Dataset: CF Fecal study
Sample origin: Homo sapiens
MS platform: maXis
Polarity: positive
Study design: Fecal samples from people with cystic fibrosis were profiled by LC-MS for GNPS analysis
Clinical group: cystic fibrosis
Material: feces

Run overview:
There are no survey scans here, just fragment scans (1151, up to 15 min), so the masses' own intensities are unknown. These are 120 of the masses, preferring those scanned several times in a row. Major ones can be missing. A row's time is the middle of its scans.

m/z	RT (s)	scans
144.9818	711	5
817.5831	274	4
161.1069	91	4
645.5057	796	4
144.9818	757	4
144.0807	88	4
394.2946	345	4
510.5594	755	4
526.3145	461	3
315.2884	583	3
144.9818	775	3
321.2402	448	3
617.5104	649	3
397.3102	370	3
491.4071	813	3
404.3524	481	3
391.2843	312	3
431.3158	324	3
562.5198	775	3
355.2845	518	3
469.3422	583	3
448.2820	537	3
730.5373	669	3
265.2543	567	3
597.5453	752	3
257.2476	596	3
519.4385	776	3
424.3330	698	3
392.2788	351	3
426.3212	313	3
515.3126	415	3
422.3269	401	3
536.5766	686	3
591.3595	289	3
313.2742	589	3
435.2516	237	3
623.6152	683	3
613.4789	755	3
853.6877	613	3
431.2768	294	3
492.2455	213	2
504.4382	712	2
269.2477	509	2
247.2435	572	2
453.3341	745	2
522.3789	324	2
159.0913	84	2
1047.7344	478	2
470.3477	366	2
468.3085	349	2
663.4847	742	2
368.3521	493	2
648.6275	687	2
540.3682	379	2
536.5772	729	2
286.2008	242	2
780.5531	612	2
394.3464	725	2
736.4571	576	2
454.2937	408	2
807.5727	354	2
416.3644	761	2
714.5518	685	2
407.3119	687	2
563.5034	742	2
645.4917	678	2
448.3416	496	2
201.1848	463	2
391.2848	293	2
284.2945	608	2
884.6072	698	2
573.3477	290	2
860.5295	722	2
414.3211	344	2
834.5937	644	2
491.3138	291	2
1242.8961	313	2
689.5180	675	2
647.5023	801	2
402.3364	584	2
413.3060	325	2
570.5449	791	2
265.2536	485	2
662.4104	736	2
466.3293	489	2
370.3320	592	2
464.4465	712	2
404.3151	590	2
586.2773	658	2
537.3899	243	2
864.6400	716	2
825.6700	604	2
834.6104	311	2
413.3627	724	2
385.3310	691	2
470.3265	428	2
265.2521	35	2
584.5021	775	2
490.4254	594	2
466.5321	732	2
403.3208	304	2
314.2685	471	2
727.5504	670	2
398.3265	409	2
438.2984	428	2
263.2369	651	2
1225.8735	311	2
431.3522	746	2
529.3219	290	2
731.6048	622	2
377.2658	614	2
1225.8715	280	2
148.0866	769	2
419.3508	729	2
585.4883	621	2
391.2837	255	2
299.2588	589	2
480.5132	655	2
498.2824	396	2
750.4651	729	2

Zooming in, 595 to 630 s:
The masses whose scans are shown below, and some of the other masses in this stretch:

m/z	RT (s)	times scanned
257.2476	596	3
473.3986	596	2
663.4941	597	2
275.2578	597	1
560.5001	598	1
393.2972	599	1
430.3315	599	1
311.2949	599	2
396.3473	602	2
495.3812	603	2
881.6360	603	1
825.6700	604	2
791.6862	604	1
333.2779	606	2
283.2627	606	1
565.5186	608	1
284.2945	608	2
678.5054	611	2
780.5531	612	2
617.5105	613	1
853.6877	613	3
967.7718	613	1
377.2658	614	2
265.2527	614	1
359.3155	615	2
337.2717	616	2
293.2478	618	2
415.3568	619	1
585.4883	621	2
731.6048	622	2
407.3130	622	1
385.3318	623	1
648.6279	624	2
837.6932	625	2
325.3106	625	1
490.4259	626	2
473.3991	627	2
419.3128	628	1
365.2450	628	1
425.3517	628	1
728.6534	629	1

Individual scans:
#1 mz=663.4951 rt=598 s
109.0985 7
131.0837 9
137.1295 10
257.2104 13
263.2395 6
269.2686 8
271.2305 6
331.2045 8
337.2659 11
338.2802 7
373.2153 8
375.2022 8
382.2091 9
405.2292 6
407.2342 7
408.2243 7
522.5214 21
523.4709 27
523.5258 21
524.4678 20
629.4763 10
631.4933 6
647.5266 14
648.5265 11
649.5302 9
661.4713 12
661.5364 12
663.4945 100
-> Best ion formula, uncertain: C36H72O8P+.

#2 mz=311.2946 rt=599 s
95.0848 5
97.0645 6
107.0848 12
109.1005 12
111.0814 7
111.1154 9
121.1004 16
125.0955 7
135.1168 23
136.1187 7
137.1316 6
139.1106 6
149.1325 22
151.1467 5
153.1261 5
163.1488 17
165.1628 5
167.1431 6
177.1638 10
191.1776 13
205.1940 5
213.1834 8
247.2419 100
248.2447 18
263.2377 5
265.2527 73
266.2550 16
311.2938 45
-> C20H39O2+; most likely C20H38O2 as [M+H]+. No structure assigned. Confidence 0.95. Class: Fatty Acyls.
Assigned peaks:
- 311.2938 = precursor
- 265.2527 = C18H33O+ loss of C2H6O
- 263.2377 = C18H31O+
- 247.2419 = C18H31+
- 213.1834 = C13H25O2+ loss of C7H14
- 167.1431 = C11H19O+ loss of C9H20O
- 165.1628 = C12H21+ loss of C8H18O2
- 163.1488 = C12H19+
- 149.1325 = C11H17+
- 139.1106 = C9H15O+ loss of C11H24O
- 137.1316 = C10H17+ loss of C10H22O2
- 135.1168 = C10H15+
- 125.0955 = C8H13O+ loss of C12H26O
- 121.1004 = C9H13+
- 109.1005 = C8H13+
- 107.0848 = C8H11+
- 97.0645 = C6H9O+
- 95.0848 = C7H11+

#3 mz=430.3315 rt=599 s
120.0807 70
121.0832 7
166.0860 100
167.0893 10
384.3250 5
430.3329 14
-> Tentatively the lipid FA 18:1 amide of phenylalanine (C27H43NO3, [M+H]+). Confidence 0.53.
Assigned peaks:
- 430.3329 = precursor
- 384.3250 = C26H42NO+ loss of CH2O2
- 166.0860 = C9H12NO2+
- 120.0807 = C8H10N+

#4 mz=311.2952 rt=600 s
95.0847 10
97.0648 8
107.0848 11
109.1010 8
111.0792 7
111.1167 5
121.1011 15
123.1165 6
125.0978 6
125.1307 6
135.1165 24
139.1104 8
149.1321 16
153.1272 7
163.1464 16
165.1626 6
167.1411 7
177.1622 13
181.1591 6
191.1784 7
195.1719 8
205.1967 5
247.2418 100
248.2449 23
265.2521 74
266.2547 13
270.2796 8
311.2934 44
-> C20H39O2+; most likely C20H38O2 as [M+H]+. No structure assigned. Confidence 0.96. Class: Fatty Acyls.
Assigned peaks:
- 311.2934 = precursor
- 265.2521 = C18H33O+ loss of C2H6O
- 247.2418 = C18H31+
- 181.1591 = C12H21O+ loss of C8H18O
- 165.1626 = C12H21+ loss of C8H18O2
- 153.1272 = C10H17O+ loss of C10H22O
- 149.1321 = C11H17+
- 135.1165 = C10H15+
- 123.1165 = C9H15+ loss of C11H24O2
- 121.1011 = C9H13+
- 111.1167 = C8H15+
- 109.1010 = C8H13+
- 107.0848 = C8H11+
- 97.0648 = C6H9O+
- 95.0847 = C7H11+

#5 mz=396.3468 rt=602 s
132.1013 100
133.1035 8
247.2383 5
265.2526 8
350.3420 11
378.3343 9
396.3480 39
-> Composition C24H46NO3+; not identified further. Confidence 1.00. Class: Carboxylic acids and derivatives.
Assigned peaks:
- 396.3480 = precursor
- 378.3343 = C24H44NO2+ loss of H2O
- 350.3420 = C23H44NO+ loss of CH2O2
- 265.2526 = C18H33O+ loss of C6H13NO2
- 132.1013 = C6H14NO2+

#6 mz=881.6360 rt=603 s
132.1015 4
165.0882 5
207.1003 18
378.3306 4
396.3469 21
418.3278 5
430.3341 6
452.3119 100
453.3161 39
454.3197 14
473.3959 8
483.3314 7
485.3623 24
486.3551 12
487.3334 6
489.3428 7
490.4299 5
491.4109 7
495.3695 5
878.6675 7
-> Comes out with scan 3, and the two masses fit one molecule, C27H43NO3, as [M+H]+ there and [2M+Na]+ here. The ion is then C54H86N2NaO6+.
Assigned peaks:
- 489.3428 = C30H46N2NaO2+
- 485.3623 = C31H49O4+
- 452.3119 = C27H43NNaO3+
- 418.3278 = C24H45NNaO3+
- 396.3469 = C24H46NO3+
- 207.1003 = C12H15O3+
- 165.0882 = C8H14NaO2+
- 132.1015 = C6H14NO2+

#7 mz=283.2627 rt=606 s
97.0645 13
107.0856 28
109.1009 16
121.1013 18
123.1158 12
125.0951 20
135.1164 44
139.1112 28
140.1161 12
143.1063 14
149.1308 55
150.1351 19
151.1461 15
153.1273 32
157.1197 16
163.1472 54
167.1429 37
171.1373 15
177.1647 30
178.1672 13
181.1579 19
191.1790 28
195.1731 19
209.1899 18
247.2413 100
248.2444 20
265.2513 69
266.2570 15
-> C18H35O2+; most likely C18H34O2 as [M+H]+. No structure assigned. Confidence 0.82. Class: Fatty Acyls.
Assigned peaks:
- 265.2513 = C18H33O+ loss of H2O
- 247.2413 = C18H31+ loss of 2 H2O
- 209.1899 = C14H25O+ loss of C4H10O
- 195.1731 = C13H23O+ loss of C5H12O
- 181.1579 = C12H21O+ loss of C6H14O
- 171.1373 = C10H19O2+ loss of C8H16
- 167.1429 = C11H19O+ loss of C7H16O
- 153.1273 = C10H17O+ loss of C8H18O
- 143.1063 = C8H15O2+ loss of C10H20
- 139.1112 = C9H15O+ loss of C9H20O
- 135.1164 = C10H15+
- 125.0951 = C8H13O+ loss of C10H22O
- 123.1158 = C9H15+ loss of C9H20O2
- 121.1013 = C9H13+
- 109.1009 = C8H13+ loss of C10H22O2
- 107.0856 = C8H11+
- 97.0645 = C6H9O+ loss of C12H26O

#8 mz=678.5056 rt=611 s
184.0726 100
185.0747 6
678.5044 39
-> Fragments are those of a phosphatidylcholine. Mass fits PC 28:0, C36H72NO8P, as [M+H]+.
Assigned peaks:
- 678.5044 = precursor
- 184.0726 = C5H15NO4P+

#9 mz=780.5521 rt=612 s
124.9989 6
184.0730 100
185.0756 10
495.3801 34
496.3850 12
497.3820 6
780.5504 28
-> Level 3: PC 36:5 | C44H78NO8P | [M+H]+.
Assigned peaks:
- 780.5504 = precursor
- 184.0730 = C5H15NO4P+
- 124.9989 = C2H6O4P+

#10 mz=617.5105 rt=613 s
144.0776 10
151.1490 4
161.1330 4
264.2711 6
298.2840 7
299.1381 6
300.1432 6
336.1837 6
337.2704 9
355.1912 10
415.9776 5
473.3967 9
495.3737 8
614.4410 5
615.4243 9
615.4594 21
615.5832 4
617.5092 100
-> Best ion formula, uncertain: C37H70NaO5+. A better scan would help confirm this.

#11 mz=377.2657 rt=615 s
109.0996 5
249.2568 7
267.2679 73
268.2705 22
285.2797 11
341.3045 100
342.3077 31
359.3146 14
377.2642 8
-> Best ion formula, uncertain: C21H38NaO4+. A better scan would help confirm this. Some main peaks are unassigned, so the spectrum may be mixed.

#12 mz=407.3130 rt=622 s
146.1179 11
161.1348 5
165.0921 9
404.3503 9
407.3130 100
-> Composition C23H44NaO4+; not identified further. This ion alone may not settle the call.

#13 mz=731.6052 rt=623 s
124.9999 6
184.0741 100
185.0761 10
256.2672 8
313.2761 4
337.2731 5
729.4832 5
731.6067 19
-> Fragments are those of a sphingomyelin. Mass fits SM 36:1;O2, C41H83N2O6P, as [M+H]+.
Assigned peaks:
- 731.6067 = precursor
- 337.2731 = C21H37O3+
- 124.9999 = C2H6O4P+

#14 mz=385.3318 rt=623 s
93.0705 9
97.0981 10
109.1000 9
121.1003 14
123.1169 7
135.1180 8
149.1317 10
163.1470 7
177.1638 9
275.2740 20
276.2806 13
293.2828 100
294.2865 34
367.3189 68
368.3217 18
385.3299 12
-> Tentatively the lipid MG 20:1 (C23H44O4, [M+H]+). Confidence 0.61.
Assigned peaks:
- 385.3299 = precursor
- 367.3189 = C23H43O3+ loss of H2O
- 293.2828 = C20H37O+ loss of C3H8O3
- 275.2740 = C20H35+
- 177.1638 = C13H21+
- 163.1470 = C12H19+
- 149.1317 = C11H17+
- 123.1169 = C9H15+
- 121.1003 = C9H13+
- 109.1000 = C8H13+
- 93.0705 = C7H9+

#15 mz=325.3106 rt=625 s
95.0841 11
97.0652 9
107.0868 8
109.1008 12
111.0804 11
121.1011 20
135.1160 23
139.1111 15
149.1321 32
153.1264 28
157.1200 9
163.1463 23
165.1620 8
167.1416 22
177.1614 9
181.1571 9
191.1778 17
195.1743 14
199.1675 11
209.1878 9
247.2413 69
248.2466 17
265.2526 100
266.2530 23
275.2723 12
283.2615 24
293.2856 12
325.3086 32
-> C21H41O2+; most likely C21H40O2 as [M+H]+. No structure assigned. Confidence 0.86. Class: Fatty Acyls.
Assigned peaks:
- 325.3086 = precursor
- 283.2615 = C18H35O2+ loss of C3H6
- 275.2723 = C20H35+
- 265.2526 = C18H33O+ loss of C3H8O
- 247.2413 = C18H31+
- 195.1743 = C13H23O+ loss of C8H18O
- 153.1264 = C10H17O+ loss of C11H24O
- 149.1321 = C11H17+
- 139.1111 = C9H15O+ loss of C12H26O
- 135.1160 = C10H15+
- 121.1011 = C9H13+
- 111.0804 = C7H11O+
- 109.1008 = C8H13+
- 97.0652 = C6H9O+

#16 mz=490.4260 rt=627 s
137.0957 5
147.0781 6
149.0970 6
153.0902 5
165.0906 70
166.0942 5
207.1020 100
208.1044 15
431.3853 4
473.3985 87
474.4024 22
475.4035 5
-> [M+NH4]+ of C31H52O3; probably alpha-TOCHOPHERYL ACETATE, CC(=O)Oc1c(C)c(C)c2c(c1C)CCC(C)(CCCC(C)CCCC(C)CCCC(C)C)O2 or a near isomer. Confidence 0.79.
Assigned peaks:
- 473.3985 = C31H53O3+ loss of NH3
- 431.3853 = C29H51O2+ loss of C2H5NO
- 207.1020 = C12H15O3+
- 165.0906 = C10H13O2+
- 153.0902 = C9H13O2+
- 137.0957 = C9H13O+

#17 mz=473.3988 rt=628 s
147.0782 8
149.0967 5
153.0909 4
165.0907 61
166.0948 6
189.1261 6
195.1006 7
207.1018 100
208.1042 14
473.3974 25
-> Comes out with scan 16, and the two masses fit one molecule, C31H52O3, as [M+NH4]+ there and [M+H]+ here. C31H52O3, [M+H]+: alpha-TOCHOPHERYL ACETATE or an isomer (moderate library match). CC(=O)Oc1c(C)c(C)c2c(c1C)CCC(C)(CCCC(C)CCCC(C)CCCC(C)C)O2 Chain isomers are possible. Class: Lipids and lipid-like molecules / Prenol lipids.
Assigned peaks:
- 473.3974 = precursor
- 207.1018 = C12H15O3+
- 189.1261 = C13H17O+
- 165.0907 = C10H13O2+
- 153.0909 = C9H13O2+
- 149.0967 = C10H13O+

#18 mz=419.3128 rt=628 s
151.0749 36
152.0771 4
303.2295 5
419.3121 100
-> Best ion formula, uncertain: C24H44NaO4+. Confidence 0.64.
Assigned peaks:
- 419.3121 = precursor
- 303.2295 = C18H32NaO2+ loss of C6H12O2
- 151.0749 = C9H11O2+

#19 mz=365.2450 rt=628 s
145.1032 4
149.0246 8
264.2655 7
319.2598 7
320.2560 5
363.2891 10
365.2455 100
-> Composition C23H34NaO2+; not identified further. This ion alone may not settle the call.

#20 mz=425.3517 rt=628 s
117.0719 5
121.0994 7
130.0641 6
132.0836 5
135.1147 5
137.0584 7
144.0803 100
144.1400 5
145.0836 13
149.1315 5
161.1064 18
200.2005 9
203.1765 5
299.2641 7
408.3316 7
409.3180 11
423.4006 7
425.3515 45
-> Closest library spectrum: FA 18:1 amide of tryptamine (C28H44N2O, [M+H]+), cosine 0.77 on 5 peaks; too weak to name it. Formula candidates: C28H45N2O+ 0.43. Low-mass fragments fit 161.1064 C10H13N2+, 144.0803 C10H10N+, 130.0641 C9H8N+.

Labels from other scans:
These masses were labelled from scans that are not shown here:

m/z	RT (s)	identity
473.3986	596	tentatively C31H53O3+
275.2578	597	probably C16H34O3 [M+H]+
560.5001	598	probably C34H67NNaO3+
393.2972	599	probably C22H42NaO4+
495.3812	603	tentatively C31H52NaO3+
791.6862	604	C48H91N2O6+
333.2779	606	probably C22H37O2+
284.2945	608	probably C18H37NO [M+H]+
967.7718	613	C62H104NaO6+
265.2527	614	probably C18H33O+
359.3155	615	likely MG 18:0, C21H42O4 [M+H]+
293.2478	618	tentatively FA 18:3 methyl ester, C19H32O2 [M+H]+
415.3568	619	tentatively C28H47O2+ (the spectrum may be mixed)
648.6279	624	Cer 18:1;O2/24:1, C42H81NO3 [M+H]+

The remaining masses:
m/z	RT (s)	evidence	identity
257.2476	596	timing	probably [M+H-H2O]+ of the molecule that gives 275.2578 (C16H34O3)
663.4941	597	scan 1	tentatively C36H72O8P+
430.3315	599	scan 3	tentatively FA 18:1 amide of phenylalanine, C27H43NO3 [M+H]+
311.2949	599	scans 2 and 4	probably C20H38O2 [M+H]+
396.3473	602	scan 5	C24H46NO3+
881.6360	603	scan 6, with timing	probably [2M+Na]+ of the molecule that gives 430.3315 (tentatively FA 18:1 amide of phenylalanine)
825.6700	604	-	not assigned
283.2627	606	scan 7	probably C18H34O2 [M+H]+
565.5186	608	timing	probably [2M+H]+ of the molecule that gives 283.2627 (C18H34O2)
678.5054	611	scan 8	PC 28:0, C36H72NO8P [M+H]+
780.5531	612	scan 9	PC 36:5, C44H78NO8P [M+H]+
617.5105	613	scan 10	tentatively C37H70NaO5+
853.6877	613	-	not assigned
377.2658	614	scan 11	tentatively C21H38NaO4+ (the spectrum may be mixed)
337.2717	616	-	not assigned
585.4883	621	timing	probably [2M+H]+ of the molecule that gives 293.2478 (tentatively FA 18:3 methyl ester)
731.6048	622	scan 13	SM 36:1;O2, C41H83N2O6P [M+H]+
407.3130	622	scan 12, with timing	probably [M+Na]+ of the molecule that gives 385.3318 (tentatively MG 20:1)
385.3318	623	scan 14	tentatively MG 20:1, C23H44O4 [M+H]+
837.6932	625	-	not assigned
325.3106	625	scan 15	probably C21H40O2 [M+H]+
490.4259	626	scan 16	likely alpha-TOCHOPHERYL ACETATE or an isomer, C31H52O3 [M+NH4]+
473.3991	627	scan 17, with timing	probably [M+H]+ of the molecule that gives 490.4259 (likely alpha-TOCHOPHERYL ACETATE or an isomer)
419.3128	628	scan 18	tentatively C24H44NaO4+
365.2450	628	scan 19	probably C23H34NaO2+
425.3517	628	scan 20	not assigned
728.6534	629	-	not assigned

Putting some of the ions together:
- At 597 s, 2 masses probably come from one molecule, C16H34O3: 275.2578 [M+H]+ and 257.2476 [M+H-H2O]+.
- At 599 s, 2 masses probably come from one molecule, tentatively FA 18:1 amide of phenylalanine (C27H43NO3): 430.3315 [M+H]+ and 881.6360 [2M+Na]+.
- At 606 s, 2 masses probably come from one molecule, C18H34O2: 283.2627 [M+H]+ and 565.5186 [2M+H]+.
- At 618 s, 2 masses probably come from one molecule, tentatively FA 18:3 methyl ester (C19H32O2): 293.2478 [M+H]+ and 585.4883 [2M+H]+.
- At 623 s, 2 masses probably come from one molecule, tentatively MG 20:1 (C23H44O4): 385.3318 [M+H]+ and 407.3130 [M+Na]+.
- At 626 s, 2 masses probably come from one molecule, likely alpha-TOCHOPHERYL ACETATE or an isomer (C31H52O3): 490.4259 [M+NH4]+ and 473.3991 [M+H]+.